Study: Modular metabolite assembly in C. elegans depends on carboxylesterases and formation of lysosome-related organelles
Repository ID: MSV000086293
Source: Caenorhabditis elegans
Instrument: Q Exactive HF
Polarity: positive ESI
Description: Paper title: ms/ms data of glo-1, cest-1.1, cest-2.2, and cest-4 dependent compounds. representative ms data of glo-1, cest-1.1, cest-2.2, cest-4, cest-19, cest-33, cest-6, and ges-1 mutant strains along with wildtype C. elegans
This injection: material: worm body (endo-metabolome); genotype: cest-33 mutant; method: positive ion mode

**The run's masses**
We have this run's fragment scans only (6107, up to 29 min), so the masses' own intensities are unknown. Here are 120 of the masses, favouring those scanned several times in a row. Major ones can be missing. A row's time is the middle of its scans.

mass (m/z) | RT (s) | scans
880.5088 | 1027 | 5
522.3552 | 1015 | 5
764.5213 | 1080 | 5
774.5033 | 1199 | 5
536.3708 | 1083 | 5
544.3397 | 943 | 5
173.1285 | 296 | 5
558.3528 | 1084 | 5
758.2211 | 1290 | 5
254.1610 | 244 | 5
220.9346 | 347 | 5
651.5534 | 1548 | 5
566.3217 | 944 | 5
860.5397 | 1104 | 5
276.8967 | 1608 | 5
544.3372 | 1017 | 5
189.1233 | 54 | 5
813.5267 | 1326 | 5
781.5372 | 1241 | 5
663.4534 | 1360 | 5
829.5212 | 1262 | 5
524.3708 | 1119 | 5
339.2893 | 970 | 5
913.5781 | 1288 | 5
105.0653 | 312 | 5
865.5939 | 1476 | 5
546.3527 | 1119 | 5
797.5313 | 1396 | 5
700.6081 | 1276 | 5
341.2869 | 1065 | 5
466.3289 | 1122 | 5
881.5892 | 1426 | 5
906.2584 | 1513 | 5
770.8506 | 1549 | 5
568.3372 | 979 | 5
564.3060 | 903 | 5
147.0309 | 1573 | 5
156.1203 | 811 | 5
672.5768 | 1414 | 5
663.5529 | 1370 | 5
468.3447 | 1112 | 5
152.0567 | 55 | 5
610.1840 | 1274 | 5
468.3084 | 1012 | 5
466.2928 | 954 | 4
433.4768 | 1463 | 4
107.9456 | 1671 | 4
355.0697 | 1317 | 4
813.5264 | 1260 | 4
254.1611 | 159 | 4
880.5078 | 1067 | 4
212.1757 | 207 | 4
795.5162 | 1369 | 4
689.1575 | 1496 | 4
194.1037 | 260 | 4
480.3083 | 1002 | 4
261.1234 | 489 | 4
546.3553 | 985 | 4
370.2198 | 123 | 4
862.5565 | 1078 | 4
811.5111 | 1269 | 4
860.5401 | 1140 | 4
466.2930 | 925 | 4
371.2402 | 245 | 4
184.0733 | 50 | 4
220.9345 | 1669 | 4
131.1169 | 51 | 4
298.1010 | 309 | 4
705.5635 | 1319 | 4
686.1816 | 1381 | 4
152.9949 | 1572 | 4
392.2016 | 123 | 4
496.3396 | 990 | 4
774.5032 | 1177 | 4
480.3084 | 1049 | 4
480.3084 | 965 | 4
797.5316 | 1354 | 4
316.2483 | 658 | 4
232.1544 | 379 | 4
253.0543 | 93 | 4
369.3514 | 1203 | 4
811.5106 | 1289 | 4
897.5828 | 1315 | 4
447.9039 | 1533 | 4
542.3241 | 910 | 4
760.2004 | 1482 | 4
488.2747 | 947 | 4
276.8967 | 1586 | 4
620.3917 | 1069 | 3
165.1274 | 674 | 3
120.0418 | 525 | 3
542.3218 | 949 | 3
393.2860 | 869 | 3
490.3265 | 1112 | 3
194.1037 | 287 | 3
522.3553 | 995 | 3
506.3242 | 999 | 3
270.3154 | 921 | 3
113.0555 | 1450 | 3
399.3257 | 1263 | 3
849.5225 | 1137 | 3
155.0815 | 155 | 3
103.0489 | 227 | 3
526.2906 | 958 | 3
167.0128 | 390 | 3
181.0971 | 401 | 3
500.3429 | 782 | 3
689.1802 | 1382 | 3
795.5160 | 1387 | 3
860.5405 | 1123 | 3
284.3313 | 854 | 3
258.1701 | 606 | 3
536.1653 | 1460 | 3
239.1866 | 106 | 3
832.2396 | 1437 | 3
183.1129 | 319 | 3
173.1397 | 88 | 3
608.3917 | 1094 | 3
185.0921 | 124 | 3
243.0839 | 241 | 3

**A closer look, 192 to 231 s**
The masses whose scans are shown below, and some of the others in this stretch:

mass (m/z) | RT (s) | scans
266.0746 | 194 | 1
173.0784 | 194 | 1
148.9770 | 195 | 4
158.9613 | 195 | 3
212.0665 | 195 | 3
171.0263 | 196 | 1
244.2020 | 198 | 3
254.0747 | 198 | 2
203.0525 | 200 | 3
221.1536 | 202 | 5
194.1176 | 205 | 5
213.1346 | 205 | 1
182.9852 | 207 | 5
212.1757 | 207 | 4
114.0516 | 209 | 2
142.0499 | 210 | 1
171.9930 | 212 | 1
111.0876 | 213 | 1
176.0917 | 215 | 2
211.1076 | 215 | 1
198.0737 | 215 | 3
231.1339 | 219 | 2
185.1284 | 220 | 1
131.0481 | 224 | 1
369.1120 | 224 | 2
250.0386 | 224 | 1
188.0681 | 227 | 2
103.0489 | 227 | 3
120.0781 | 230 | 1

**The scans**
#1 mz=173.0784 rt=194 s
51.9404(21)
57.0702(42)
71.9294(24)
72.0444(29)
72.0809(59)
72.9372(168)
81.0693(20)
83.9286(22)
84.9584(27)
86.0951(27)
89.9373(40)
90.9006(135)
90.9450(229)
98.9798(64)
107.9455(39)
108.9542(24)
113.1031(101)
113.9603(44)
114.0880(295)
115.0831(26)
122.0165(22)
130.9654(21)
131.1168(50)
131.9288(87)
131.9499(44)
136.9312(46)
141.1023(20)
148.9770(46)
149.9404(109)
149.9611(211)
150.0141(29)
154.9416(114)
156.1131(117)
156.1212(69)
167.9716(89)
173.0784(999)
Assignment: Tentative composition C6H14NaO4+. The call may need more than this one scan.

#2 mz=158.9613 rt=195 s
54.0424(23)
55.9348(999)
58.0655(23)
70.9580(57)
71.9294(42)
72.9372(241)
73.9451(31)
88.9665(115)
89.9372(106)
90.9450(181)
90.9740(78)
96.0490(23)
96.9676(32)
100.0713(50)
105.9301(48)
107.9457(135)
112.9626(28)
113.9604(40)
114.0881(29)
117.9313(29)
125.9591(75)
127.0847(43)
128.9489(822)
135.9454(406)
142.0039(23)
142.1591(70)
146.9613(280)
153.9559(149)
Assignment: Reads as salt cluster ion.

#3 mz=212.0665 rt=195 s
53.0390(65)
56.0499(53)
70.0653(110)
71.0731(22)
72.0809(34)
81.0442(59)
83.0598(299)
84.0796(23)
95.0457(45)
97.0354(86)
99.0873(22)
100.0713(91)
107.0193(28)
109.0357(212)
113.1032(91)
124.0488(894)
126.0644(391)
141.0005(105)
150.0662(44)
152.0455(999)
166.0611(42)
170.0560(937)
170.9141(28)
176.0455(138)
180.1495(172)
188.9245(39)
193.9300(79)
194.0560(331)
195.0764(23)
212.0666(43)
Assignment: Likely formula C8H9N3O4 ([M+H]+, ion C8H10N3O4+).
Annotated peaks:
- 212.0666 C8H10N3O4+ precursor
- 194.0560 C8H8N3O3+ loss of H2O
- 176.0455 C8H6N3O2+ loss of 2 H2O
- 170.0560 C6H8N3O3+ loss of C2H2O
- 166.0611 C7H8N3O2+ loss of CH2O2
- 152.0455 C6H6N3O2+ loss of C2H4O2
- 150.0662 C7H8N3O+ loss of CH2O3
- 83.0598 C4H7N2+ loss of C4H3NO4
- 81.0442 C4H5N2+ loss of C4H5NO4
- 70.0653 C4H8N+ loss of C4H2N2O4
- 56.0499 C3H6N+ loss of C5H4N2O4
- 53.0390 C4H5+ loss of C4H5N3O4

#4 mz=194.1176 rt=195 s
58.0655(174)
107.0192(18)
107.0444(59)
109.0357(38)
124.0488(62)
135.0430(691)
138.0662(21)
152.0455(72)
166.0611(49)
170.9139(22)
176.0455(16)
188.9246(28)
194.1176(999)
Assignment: Tentative composition C11H16NO2+. Another ion of the same compound would help confirm this.
Annotated peaks:
- 194.1176 C11H16NO2+ precursor
- 135.0430 C8H7O2+ loss of C3H9N
- 58.0655 C3H8N+ loss of C8H8O2

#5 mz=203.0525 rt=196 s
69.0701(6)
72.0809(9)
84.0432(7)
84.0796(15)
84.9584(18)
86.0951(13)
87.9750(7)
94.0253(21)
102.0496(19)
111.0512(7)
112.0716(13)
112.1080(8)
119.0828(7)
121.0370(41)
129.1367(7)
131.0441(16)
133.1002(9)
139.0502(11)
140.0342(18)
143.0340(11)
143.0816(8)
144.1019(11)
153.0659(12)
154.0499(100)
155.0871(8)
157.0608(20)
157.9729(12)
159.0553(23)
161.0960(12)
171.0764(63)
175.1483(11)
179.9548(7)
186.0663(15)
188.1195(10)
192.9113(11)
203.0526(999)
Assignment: No confident match or formula.

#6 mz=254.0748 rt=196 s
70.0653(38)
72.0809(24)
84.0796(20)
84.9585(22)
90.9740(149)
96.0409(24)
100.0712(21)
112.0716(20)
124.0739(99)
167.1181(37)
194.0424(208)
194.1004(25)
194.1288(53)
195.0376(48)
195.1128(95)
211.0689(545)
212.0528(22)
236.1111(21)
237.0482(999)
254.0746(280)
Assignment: Precursor loses NH3 to 237.0482, HNCO to 211.0689.

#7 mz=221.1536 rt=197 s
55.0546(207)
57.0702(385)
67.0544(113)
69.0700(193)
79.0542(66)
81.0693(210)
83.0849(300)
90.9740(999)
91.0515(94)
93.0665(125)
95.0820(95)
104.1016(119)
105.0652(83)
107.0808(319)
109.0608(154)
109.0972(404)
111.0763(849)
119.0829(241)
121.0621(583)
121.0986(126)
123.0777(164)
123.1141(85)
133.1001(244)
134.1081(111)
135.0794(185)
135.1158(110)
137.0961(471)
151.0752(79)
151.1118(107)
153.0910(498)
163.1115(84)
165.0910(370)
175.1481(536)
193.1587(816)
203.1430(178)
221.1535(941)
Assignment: Likely formula C14H20O2 ([M+H]+, ion C14H21O2+).
Candidates for C14H20O2 [M+H]+, with the chance of each:
- 2,6-Di-tert-butyl-1,4-benzoquinone, CC(C)(C)C1=CC(=O)C=C(C(C)(C)C)C1=O: 22%
- 3,5-Di-tert-butyl-o-benzoquinone, CC(C)(C)C1=CC(=O)C(=O)C(C(C)(C)C)=C1: 7%
- CC(C)(C)C1=CC(=O)C(C(C)(C)C)=CC1=O: 5%
- something else: 66%
Annotated peaks:
- 221.1535 C14H21O2+ precursor
- 203.1430 C14H19O+ loss of H2O
- 193.1587 C13H21O+ loss of CO
- 175.1481 C13H19+ loss of CH2O2
- 165.0910 C10H13O2+ loss of C4H8
- 163.1115 C11H15O+ loss of C3H6O
- 153.0910 C9H13O2+ loss of C5H8
- 151.1118 C10H15O+ loss of C4H6O
- 151.0752 C9H11O2+ loss of C5H10
- 137.0961 C9H13O+ loss of C5H8O
- 135.1158 C10H15+ loss of C4H6O2
- 135.0794 C9H11O+ loss of C5H10O
- 134.1081 C10H14+•
- 133.1001 C10H13+ loss of C4H8O2
- 83.0849 C6H11+ loss of C8H10O2
- 81.0693 C6H9+ loss of C8H12O2
- 79.0542 C6H7+ loss of C8H14O2
- 69.0700 C5H9+ loss of C9H12O2
- 67.0544 C5H7+ loss of C9H14O2
- 57.0702 C4H9+ loss of C10H12O2
- 55.0546 C4H7+ loss of C10H14O2

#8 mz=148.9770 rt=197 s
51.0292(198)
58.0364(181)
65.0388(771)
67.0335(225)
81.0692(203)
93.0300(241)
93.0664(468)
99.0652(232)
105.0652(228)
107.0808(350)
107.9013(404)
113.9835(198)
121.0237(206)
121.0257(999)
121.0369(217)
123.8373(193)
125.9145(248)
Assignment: Probably not a sample metabolite as such: iron adduct ion, FeC2H7NO3+. This scan alone may not settle the call.

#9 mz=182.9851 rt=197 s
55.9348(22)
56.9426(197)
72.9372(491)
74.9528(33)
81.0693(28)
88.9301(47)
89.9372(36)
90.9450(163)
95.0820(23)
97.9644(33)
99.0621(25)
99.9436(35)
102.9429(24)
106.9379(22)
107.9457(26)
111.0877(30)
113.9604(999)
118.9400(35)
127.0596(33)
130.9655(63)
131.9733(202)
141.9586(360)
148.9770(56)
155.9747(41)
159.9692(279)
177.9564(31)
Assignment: Reads as inorganic or metal-containing ion.

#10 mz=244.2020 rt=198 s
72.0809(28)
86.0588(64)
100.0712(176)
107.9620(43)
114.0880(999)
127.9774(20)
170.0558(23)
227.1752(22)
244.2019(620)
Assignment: The ion is C12H26N3O2+. This scan alone may not settle the call. Some main peaks are unassigned, so the spectrum may be mixed.

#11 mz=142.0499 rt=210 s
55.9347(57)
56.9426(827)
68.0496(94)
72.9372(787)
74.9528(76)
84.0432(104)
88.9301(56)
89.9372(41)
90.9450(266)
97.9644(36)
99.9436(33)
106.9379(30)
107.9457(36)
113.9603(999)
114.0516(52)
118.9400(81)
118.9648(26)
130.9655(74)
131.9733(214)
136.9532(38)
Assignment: Tentative composition C6H8NO3+. Another ion of the same compound would help confirm this. Some main peaks are unassigned, so the spectrum may be mixed.

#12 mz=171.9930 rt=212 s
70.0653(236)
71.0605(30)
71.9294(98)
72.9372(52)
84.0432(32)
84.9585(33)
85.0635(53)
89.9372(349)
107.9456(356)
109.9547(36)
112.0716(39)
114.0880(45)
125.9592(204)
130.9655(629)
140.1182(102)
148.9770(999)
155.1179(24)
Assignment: Reads as inorganic or metal-containing ion.

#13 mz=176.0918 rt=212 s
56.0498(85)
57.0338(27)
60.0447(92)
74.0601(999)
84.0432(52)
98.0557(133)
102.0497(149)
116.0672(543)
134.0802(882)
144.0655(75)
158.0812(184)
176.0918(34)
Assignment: Likely formula C7H13NO4 ([M+H]+, ion C7H14NO4+). Likely class: Carboxylic acids and derivatives.
Annotated peaks:
- 176.0918 C7H14NO4+ precursor
- 158.0812 C7H12NO3+ loss of H2O
- 144.0655 C6H10NO3+ loss of CH4O
- 134.0802 C5H12NO3+ loss of C2H2O
- 84.0432 C4H6NO+ loss of C3H8O3
- 74.0601 C3H8NO+ loss of C4H6O3
- 60.0447 C2H6NO+ loss of C5H8O3
- 56.0498 C3H6N+ loss of C4H8O4

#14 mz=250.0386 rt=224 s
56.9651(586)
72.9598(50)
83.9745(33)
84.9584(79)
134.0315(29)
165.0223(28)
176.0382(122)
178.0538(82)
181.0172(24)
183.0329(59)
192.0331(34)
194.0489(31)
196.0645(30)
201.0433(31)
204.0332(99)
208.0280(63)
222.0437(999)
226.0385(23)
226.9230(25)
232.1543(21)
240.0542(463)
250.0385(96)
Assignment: Probably not a sample metabolite as such: calcium adduct ion, CaC10H12NO4+.

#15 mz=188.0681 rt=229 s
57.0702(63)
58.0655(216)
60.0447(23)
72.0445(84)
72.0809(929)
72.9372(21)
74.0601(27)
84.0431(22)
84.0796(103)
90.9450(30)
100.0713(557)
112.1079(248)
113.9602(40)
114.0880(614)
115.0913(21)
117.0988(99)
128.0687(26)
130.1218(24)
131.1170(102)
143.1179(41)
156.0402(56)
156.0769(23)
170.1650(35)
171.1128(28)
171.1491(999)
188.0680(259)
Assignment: No annotation.

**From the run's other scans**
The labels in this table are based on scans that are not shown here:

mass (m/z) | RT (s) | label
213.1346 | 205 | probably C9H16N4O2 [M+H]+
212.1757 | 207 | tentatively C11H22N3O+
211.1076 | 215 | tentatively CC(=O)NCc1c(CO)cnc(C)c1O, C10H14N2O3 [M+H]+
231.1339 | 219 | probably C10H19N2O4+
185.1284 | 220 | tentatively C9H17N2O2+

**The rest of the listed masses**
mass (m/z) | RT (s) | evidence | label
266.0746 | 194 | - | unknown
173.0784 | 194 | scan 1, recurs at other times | tentatively C6H14NaO4+ (perhaps background, or a peak's tail)
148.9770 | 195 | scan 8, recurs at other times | probably an iron adduct ion (perhaps background, or a peak's tail)
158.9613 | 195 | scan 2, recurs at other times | probably a salt cluster ion (perhaps background, or a peak's tail)
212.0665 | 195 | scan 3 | probably C8H9N3O4 [M+H]+
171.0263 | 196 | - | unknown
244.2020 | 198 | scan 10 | probably C12H26N3O2+ (the spectrum may be mixed)
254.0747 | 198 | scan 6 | unknown
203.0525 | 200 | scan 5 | unknown
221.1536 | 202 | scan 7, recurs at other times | probably C14H20O2 [M+H]+ (perhaps background, or a peak's tail)
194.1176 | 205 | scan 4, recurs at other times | tentatively C11H16NO2+ (perhaps background, or a peak's tail)
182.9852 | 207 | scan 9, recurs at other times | probably an inorganic or metal-containing ion (perhaps background, or a peak's tail)
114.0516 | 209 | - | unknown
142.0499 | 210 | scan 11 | tentatively C6H8NO3+ (the spectrum may be mixed)
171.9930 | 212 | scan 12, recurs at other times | probably an inorganic or metal-containing ion (perhaps background, or a peak's tail)
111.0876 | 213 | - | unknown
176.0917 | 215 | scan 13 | probably C7H13NO4 [M+H]+
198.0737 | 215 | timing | probably [M+Na]+ of the molecule that gives 176.0917 (C7H13NO4)
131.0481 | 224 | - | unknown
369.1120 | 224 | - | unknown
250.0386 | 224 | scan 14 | probably a calcium adduct ion
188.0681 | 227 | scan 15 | unknown
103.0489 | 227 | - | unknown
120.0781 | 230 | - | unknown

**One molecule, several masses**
- At 215 s, 2 masses probably come from one molecule, C7H13NO4: 176.0917 [M+H]+ and 198.0737 [M+Na]+.